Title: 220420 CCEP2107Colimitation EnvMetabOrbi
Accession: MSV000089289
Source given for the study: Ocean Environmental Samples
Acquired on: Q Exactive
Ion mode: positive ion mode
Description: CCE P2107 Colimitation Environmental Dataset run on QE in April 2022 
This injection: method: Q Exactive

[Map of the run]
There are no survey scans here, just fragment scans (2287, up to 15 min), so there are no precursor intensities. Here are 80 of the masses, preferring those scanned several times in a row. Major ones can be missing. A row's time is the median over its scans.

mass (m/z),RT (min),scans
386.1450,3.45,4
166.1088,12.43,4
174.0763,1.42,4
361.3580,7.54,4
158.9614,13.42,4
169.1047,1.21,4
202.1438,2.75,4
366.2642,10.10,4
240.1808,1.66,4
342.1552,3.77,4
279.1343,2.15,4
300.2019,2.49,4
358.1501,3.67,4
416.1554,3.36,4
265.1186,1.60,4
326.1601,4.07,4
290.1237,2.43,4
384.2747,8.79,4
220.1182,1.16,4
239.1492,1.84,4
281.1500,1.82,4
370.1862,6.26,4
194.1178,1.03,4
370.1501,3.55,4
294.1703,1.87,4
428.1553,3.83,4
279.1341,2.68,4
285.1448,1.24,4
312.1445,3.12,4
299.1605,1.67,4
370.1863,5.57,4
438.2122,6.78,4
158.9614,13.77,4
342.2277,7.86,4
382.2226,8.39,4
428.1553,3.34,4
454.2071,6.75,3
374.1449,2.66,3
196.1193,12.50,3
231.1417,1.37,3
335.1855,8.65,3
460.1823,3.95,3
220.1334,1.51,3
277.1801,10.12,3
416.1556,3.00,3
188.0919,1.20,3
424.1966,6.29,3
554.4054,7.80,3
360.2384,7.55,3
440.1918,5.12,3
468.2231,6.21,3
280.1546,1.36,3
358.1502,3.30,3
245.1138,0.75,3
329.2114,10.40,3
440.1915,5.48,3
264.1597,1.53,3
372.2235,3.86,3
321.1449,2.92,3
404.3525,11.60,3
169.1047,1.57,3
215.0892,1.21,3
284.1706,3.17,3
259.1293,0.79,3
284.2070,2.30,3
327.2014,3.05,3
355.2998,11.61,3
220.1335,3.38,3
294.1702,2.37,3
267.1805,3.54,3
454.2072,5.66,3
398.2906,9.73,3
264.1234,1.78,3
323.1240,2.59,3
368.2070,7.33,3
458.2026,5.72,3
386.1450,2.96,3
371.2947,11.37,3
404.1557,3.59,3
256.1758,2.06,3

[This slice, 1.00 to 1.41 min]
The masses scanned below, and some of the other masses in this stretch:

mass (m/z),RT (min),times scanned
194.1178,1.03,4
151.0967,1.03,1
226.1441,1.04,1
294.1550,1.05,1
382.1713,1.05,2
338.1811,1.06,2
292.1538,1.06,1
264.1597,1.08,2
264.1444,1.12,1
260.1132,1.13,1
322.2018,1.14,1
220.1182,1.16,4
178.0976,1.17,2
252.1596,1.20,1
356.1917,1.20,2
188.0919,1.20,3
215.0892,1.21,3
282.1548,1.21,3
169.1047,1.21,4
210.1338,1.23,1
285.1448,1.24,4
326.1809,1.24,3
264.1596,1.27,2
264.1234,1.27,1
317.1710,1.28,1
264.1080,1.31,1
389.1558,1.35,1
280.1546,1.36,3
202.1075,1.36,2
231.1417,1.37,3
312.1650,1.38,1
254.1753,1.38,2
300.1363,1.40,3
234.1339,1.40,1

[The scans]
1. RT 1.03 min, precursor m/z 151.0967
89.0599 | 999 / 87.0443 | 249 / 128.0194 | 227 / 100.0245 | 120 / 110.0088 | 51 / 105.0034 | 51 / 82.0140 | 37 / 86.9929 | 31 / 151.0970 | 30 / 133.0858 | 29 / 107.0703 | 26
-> Likely Triethylene glycol, OCCOCCOCCO (C6H14O4, [M+H]+). Estimated probability 0.79. Likely class: Organooxygen compounds.
Peak formulas, by exact mass: 151.0970: C6H15O4+ (precursor) | 89.0599: C4H9O2+ (piece *CCOCCO) | 87.0443: C4H7O2+
Possible structures for C6H14O4 [M+H]+ (probability): Triethylene glycol, OCCOCCOCCO 0.79 | other 0.21

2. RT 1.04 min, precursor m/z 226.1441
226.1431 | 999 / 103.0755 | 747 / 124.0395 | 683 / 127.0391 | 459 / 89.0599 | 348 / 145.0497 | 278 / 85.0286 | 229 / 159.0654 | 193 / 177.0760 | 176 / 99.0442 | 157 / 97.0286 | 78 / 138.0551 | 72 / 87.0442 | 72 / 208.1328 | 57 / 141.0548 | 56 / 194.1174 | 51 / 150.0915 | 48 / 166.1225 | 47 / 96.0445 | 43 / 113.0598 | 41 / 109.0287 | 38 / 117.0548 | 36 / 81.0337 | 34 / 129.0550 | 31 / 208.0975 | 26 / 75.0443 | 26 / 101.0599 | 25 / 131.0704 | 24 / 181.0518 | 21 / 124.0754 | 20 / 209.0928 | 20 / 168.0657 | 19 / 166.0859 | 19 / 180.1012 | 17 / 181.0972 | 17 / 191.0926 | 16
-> C12H20NO3+ fits the precursor's mass; [M+H]+ of C12H19NO3. Structure not assigned.
Peak formulas, by exact mass: 226.1431: C12H20NO3+ (precursor) | 208.1328: C12H18NO2+ (loss of H2O) | 194.1174: C11H16NO2+ (loss of CH4O) | 166.1225: C10H16NO+ (loss of C2H4O2) | 150.0915: C9H12NO+ (loss of C3H8O2) | 141.0548: C7H9O3+ (loss of C5H11N) | 138.0551: C7H8NO2+ (loss of C5H12O) | 129.0550: C6H9O3+ (loss of C6H11N) | 127.0391: C6H7O3+ (loss of C6H13N) | 124.0395: C6H6NO2+ | 117.0548: C5H9O3+ | 113.0598: C6H9O2+ | 109.0287: C6H5O2+ | 103.0755: C5H11O2+ | 99.0442: C5H7O2+ | 97.0286: C5H5O2+ | 96.0445: C5H6NO+ | 87.0442: C4H7O2+ | 85.0286: C4H5O2+ | 81.0337: C5H5O+

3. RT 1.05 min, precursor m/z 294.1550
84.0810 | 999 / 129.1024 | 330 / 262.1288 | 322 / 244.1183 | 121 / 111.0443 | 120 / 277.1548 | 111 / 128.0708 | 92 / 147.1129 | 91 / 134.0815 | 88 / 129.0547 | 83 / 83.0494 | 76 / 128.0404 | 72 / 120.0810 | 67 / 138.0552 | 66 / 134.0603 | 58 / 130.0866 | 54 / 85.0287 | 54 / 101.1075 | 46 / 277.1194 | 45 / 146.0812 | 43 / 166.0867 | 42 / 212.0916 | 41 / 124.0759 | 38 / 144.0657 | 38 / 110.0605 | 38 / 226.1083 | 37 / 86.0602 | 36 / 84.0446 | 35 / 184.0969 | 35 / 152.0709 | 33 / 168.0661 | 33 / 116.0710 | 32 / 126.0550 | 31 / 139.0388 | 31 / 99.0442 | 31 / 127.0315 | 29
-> Likely formula C12H23NO7 ([M+H]+, ion C12H24NO7+). Estimated probability 0.94. Likely class: Organooxygen compounds.
Peak formulas, by exact mass: 262.1288: C11H20NO6+ (loss of CH4O) | 244.1183: C11H18NO5+ | 212.0916: C10H14NO4+ | 166.0867: C9H12NO2+ | 146.0812: C6H12NO3+ | 138.0552: C7H8NO2+ | 134.0815: C5H12NO3+ | 134.0603: C8H8NO+ | 130.0866: C6H12NO2+ | 129.0547: C6H9O3+ | 128.0708: C6H10NO2+ | 120.0810: C8H10N+ | 111.0443: C6H7O2+ | 85.0287: C4H5O2+ | 84.0810: C5H10N+ | 83.0494: C5H7O+

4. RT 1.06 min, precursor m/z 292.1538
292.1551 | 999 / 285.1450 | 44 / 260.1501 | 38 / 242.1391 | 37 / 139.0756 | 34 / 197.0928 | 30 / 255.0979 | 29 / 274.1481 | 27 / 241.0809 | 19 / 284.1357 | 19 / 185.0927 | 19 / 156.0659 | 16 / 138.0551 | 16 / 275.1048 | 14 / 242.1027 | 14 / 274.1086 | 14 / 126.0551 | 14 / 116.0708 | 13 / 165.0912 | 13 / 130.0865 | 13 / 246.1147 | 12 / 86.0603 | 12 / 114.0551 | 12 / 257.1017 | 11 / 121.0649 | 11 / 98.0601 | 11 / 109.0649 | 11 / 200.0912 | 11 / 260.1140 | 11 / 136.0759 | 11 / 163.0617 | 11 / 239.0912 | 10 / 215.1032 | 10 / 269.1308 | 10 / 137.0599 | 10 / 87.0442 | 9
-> Best ion formula, uncertain: C16H22NO4+. A better scan would help confirm this.

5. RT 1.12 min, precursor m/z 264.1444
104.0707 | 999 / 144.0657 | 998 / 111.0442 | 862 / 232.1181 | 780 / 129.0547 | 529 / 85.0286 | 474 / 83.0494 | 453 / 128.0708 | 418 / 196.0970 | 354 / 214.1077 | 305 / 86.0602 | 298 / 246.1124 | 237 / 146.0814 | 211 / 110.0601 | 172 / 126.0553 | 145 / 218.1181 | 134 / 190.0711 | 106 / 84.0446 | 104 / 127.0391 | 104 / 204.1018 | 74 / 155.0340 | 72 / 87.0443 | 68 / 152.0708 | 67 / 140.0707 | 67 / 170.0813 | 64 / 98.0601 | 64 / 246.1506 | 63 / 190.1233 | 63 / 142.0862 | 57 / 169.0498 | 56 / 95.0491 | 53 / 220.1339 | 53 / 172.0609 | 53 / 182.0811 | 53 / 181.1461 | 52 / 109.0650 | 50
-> Likely formula C11H21NO6 ([M+H]+, ion C11H22NO6+). Estimated probability 0.96. Likely class: Organooxygen compounds.
Peak formulas, by exact mass: 232.1181: C10H18NO5+ (loss of CH4O) | 214.1077: C10H16NO4+ | 196.0970: C10H14NO3+ | 190.0711: C7H12NO5+ (loss of C4H10O) | 182.0811: C9H12NO3+ | 170.0813: C8H12NO3+ | 169.0498: C8H9O4+ | 152.0708: C8H10NO2+ | 146.0814: C6H12NO3+ | 144.0657: C6H10NO3+ | 142.0862: C7H12NO2+ | 140.0707: C7H10NO2+ | 129.0547: C6H9O3+ | 128.0708: C6H10NO2+ | 127.0391: C6H7O3+ | 126.0553: C6H8NO2+ | 111.0442: C6H7O2+ | 110.0601: C6H8NO+ | 109.0650: C7H9O+ | 104.0707: C4H10NO2+ | 98.0601: C5H8NO+ | 95.0491: C6H7O+ | 87.0443: C4H7O2+ | 86.0602: C4H8NO+ | 85.0286: C4H5O2+ | 84.0446: C4H6NO+ | 83.0494: C5H7O+

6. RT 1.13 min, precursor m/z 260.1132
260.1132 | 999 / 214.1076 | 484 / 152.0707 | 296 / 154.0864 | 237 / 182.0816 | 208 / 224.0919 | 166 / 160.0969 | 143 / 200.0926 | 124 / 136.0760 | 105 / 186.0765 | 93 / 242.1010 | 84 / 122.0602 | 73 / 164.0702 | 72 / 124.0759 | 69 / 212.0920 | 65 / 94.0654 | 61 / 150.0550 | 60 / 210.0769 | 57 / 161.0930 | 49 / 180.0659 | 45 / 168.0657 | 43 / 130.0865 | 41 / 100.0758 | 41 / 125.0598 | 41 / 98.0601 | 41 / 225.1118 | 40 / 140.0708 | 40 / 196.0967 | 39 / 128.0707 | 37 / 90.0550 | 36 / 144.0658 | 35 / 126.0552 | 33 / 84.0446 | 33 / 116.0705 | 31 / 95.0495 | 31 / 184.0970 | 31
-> Likely formula C11H17NO6 ([M+H]+, ion C11H18NO6+). Estimated probability 0.95. Likely class: Carboxylic acids and derivatives.
Peak formulas, by exact mass: 260.1132: C11H18NO6+ (precursor) | 224.0919: C11H14NO4+ (loss of 2 H2O) | 214.1076: C10H16NO4+ (loss of CH2O2) | 212.0920: C10H14NO4+ (loss of CH4O2) | 210.0769: C10H12NO4+ | 200.0926: C9H14NO4+ (loss of C2H4O2) | 196.0967: C10H14NO3+ (loss of CH2O2 + H2O) | 186.0765: C8H12NO4+ (loss of C3H6O2) | 184.0970: C9H14NO3+ (loss of C2H4O3) | 182.0816: C9H12NO3+ (loss of C2H6O3) | 180.0659: C9H10NO3+ | 168.0657: C8H10NO3+ (loss of C3H8O3) | 164.0702: C9H10NO2+ | 160.0969: C7H14NO3+ | 154.0864: C8H12NO2+ | 152.0707: C8H10NO2+ | 150.0550: C8H8NO2+ | 144.0658: C6H10NO3+ | 140.0708: C7H10NO2+ | 136.0760: C8H10NO+ | 130.0865: C6H12NO2+ | 128.0707: C6H10NO2+ | 126.0552: C6H8NO2+ | 125.0598: C7H9O2+ | 124.0759: C7H10NO+ | 122.0602: C7H8NO+ | 116.0705: C5H10NO2+ | 100.0758: C5H10NO+ | 98.0601: C5H8NO+ | 95.0495: C6H7O+ | 94.0654: C6H8N+ | 90.0550: C3H8NO2+ | 84.0446: C4H6NO+

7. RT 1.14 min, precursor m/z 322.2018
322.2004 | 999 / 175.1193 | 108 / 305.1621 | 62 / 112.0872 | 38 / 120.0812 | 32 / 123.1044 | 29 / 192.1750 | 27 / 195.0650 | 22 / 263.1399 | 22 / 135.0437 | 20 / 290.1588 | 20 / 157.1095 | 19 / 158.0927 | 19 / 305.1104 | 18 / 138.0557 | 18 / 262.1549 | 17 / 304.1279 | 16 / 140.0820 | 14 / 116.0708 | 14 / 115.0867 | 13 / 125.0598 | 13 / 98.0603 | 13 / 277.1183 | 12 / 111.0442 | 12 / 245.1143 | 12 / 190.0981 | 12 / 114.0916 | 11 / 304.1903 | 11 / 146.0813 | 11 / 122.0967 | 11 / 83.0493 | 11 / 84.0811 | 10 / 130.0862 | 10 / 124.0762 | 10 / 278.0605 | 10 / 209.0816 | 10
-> Best ion formula, uncertain: C18H28NO4+.

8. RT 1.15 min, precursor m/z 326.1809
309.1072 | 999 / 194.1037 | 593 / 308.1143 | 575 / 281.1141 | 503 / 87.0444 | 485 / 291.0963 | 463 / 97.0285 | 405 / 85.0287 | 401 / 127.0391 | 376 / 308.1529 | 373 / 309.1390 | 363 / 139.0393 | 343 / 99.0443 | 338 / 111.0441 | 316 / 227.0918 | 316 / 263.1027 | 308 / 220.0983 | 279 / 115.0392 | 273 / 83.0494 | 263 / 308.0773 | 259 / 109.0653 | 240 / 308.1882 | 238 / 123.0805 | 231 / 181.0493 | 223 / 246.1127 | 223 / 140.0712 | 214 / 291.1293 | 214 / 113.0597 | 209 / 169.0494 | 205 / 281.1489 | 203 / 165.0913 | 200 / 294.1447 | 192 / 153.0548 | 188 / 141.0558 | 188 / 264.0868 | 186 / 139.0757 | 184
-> Low-mass fragments fit 140.0712 C7H10NO2+, 123.0805 C8H11O+, 115.0392 C5H7O3+, 113.0597 C6H9O2+, 111.0441 C6H7O2+, 109.0653 C7H9O+, 99.0443 C5H7O2+, 97.0285 C5H5O2+, 87.0444 C4H7O2+, 85.0287 C4H5O2+, 83.0494 C5H7O+.

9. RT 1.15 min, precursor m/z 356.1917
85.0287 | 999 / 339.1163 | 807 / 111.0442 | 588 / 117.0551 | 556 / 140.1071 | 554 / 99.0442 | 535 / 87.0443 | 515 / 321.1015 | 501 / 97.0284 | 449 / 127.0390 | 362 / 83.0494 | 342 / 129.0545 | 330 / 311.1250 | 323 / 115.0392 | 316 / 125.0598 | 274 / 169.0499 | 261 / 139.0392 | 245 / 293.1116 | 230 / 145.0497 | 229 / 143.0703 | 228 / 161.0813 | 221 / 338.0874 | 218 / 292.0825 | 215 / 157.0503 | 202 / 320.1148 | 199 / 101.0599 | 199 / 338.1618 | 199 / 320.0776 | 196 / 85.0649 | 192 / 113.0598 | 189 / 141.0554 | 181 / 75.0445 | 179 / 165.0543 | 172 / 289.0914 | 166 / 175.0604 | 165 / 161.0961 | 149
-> The ion is C14H30NO9+. Estimated probability 0.91.
Peak formulas, by exact mass: 175.0604: C7H11O5+ | 169.0499: C8H9O4+ | 165.0543: C9H9O3+ | 161.0961: C11H13O+ | 161.0813: C7H13O4+ | 157.0503: C7H9O4+ | 145.0497: C6H9O4+ | 143.0703: C7H11O3+ | 141.0554: C7H9O3+ | 139.0392: C7H7O3+ | 129.0545: C6H9O3+ | 127.0390: C6H7O3+ | 125.0598: C7H9O2+ | 117.0551: C5H9O3+ | 115.0392: C5H7O3+ | 113.0598: C6H9O2+ | 111.0442: C6H7O2+ | 101.0599: C5H9O2+ | 99.0442: C5H7O2+ | 97.0284: C5H5O2+ | 87.0443: C4H7O2+ | 85.0649: C5H9O+ | 85.0287: C4H5O2+ | 83.0494: C5H7O+ | 75.0445: C3H7O2+

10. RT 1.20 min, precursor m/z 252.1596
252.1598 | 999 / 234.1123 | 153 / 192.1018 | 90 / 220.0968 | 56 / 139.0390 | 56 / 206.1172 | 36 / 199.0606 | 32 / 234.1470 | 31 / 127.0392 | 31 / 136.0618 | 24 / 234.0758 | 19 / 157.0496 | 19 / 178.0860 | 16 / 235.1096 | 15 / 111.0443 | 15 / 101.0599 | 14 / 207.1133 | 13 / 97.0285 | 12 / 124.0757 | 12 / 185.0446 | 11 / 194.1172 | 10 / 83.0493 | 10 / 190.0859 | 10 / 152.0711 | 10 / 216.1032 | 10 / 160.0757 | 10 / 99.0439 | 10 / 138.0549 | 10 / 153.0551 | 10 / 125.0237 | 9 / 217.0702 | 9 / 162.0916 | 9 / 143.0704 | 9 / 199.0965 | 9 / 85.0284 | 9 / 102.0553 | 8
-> Best ion formula, uncertain: C14H22NO3+. A better scan would help confirm this.

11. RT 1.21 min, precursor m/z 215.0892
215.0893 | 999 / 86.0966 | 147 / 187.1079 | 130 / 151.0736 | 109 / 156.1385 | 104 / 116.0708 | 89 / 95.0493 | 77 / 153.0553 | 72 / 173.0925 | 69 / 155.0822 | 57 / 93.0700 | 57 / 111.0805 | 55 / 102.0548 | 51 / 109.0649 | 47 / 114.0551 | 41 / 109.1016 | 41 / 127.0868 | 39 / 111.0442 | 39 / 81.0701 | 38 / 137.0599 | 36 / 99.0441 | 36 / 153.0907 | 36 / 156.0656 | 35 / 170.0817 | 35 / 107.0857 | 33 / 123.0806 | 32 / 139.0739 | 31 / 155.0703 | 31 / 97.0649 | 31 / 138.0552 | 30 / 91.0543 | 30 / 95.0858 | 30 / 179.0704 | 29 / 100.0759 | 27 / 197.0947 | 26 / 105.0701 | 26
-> Neutral losses: CH2O2 + H2O to 151.0736. Low-mass fragments fit 173.0925 C7H13N2O3+, 170.0817 C8H12NO3+, 156.0656 C7H10NO3+, 155.0822 C7H11N2O2+, 138.0552 C7H8NO2+, 105.0701 C8H9+, 91.0543 C7H7+. Often a marker: 91.0543 (benzyl or tropylium); isomers are possible.

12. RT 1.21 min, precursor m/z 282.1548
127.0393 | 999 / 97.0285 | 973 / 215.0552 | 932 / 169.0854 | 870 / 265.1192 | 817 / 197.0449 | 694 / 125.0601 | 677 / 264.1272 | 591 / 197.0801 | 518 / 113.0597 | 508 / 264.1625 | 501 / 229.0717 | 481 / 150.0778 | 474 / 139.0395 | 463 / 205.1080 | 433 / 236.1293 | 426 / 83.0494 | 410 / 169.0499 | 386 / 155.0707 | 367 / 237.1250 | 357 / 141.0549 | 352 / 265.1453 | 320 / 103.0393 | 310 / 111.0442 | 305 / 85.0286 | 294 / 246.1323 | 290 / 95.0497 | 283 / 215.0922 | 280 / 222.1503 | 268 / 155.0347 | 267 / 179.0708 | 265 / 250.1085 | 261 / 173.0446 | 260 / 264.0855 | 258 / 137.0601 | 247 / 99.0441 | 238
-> Best ion formula, uncertain: C11H24NO7+. Estimated probability 0.76.
Peak formulas, by exact mass: 215.0922: C10H15O5+ | 205.1080: C9H17O5+ (loss of C2H7NO2) | 197.0801: C10H13O4+ | 179.0708: C10H11O3+ | 169.0854: C9H13O3+ | 169.0499: C8H9O4+ | 155.0707: C8H11O3+ | 155.0347: C7H7O4+ | 141.0549: C7H9O3+ | 139.0395: C7H7O3+ | 137.0601: C8H9O2+ | 127.0393: C6H7O3+ | 125.0601: C7H9O2+ | 113.0597: C6H9O2+ | 111.0442: C6H7O2+ | 103.0393: C4H7O3+ | 99.0441: C5H7O2+ | 97.0285: C5H5O2+ | 95.0497: C6H7O+ | 85.0286: C4H5O2+ | 83.0494: C5H7O+

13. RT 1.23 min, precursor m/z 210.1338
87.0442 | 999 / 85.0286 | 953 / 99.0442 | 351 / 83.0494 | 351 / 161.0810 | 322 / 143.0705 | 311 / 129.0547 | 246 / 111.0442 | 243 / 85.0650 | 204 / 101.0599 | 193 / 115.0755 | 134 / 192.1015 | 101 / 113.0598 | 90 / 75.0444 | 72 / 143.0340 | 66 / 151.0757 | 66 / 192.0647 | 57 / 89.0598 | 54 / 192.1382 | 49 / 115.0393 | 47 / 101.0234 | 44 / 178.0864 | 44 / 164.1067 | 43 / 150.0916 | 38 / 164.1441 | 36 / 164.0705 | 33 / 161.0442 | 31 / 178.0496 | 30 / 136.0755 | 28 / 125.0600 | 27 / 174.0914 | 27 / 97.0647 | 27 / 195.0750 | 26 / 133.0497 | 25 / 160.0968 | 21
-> Likely formula C8H16O5 ([M+NH4]+, ion C8H20NO5+). Estimated probability 0.99. Likely class: Organooxygen compounds.
Peak formulas, by exact mass: 161.0810: C7H13O4+ | 143.0705: C7H11O3+ | 129.0547: C6H9O3+ | 115.0755: C6H11O2+ | 115.0393: C5H7O3+ | 113.0598: C6H9O2+ | 111.0442: C6H7O2+ | 101.0599: C5H9O2+ | 101.0234: C4H5O3+ | 99.0442: C5H7O2+ | 89.0598: C4H9O2+ | 87.0442: C4H7O2+ | 85.0650: C5H9O+ | 85.0286: C4H5O2+ | 83.0494: C5H7O+ | 75.0444: C3H7O2+

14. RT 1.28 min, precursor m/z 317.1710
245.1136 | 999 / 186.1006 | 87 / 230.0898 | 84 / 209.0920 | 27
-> Likely formula C14H24N2O6 ([M+H]+, ion C14H25N2O6+). Estimated probability 0.73. Likely class: Carboxylic acids and derivatives.
Peak formulas, by exact mass: 245.1136: C10H17N2O5+ (loss of C4H8O)

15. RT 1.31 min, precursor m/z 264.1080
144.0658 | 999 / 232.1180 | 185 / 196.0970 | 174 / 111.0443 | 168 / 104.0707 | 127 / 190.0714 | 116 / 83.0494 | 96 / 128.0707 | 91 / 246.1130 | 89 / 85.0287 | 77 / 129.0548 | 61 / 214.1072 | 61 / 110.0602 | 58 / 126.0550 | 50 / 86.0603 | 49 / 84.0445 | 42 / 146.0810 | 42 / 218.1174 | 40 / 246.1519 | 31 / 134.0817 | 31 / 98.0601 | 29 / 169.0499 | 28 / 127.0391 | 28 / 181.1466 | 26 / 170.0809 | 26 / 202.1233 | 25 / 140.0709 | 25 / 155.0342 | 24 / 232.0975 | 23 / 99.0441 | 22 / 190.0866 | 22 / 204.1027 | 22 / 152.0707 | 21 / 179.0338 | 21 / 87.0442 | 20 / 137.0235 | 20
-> Likely formula C10H17NO7 ([M+H]+, ion C10H18NO7+). Estimated probability 0.85.
Peak formulas, by exact mass: 190.0714: C7H12NO5+ (loss of C3H6O2) | 146.0810: C6H12NO3+ | 144.0658: C6H10NO3+ | 129.0548: C6H9O3+ | 128.0707: C6H10NO2+ | 126.0550: C6H8NO2+ | 111.0443: C6H7O2+ | 110.0602: C6H8NO+ | 104.0707: C4H10NO2+ | 86.0603: C4H8NO+ | 85.0287: C4H5O2+ | 84.0445: C4H6NO+ | 83.0494: C5H7O+

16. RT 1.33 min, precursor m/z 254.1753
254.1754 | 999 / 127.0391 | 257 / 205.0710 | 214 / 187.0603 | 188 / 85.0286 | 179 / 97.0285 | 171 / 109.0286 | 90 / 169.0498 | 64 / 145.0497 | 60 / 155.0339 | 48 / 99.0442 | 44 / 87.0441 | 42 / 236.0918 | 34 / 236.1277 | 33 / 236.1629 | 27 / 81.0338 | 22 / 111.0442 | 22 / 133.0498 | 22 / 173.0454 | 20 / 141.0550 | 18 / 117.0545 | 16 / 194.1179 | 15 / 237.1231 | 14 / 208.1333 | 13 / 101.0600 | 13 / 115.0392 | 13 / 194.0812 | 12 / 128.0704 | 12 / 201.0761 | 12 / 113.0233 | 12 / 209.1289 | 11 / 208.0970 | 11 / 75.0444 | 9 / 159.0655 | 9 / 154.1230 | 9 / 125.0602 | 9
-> Low-mass fragments fit 141.0550 C7H9O3+, 127.0391 C6H7O3+, 117.0545 C5H9O3+, 111.0442 C6H7O2+, 109.0286 C6H5O2+, 101.0600 C5H9O2+, 99.0442 C5H7O2+, 97.0285 C5H5O2+, 87.0441 C4H7O2+, 85.0286 C4H5O2+, 81.0338 C5H5O+.

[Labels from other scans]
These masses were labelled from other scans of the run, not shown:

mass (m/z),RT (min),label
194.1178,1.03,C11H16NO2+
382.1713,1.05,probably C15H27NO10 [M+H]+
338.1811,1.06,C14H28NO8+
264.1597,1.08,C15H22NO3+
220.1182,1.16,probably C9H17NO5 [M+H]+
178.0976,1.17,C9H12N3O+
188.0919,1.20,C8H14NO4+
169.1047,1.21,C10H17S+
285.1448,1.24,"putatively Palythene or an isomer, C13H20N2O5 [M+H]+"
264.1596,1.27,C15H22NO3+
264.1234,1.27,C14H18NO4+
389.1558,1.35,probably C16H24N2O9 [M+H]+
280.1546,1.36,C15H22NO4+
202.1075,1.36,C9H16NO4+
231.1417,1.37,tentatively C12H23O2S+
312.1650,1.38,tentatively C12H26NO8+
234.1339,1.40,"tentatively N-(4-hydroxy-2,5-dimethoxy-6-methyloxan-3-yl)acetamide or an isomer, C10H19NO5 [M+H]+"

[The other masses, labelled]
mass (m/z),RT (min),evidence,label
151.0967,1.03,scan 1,"likely Triethylene glycol, C6H14O4 [M+H]+, usually a lab contaminant"
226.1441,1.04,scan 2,probably C12H19NO3 [M+H]+
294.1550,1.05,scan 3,probably C12H23NO7 [M+H]+
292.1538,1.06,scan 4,tentatively C16H22NO4+
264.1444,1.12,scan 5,probably C11H21NO6 [M+H]+
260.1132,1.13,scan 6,probably C11H17NO6 [M+H]+
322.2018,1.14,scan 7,tentatively C18H28NO4+
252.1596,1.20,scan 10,tentatively C14H22NO3+
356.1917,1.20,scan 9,C14H30NO9+
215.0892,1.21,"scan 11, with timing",probably [M+Na]+ of the molecule that gives 210.1338 (C8H16O5)
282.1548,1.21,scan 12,tentatively C11H24NO7+
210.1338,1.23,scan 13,probably C8H16O5 [M+NH4]+
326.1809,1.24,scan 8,not assigned
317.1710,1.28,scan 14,probably C14H24N2O6 [M+H]+
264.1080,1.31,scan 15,probably C10H17NO7 [M+H]+
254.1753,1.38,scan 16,not assigned
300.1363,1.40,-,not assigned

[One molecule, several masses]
- At 1.23 min, 2 masses probably come from one molecule, C8H16O5: 210.1338 [M+NH4]+ and 215.0892 [M+Na]+.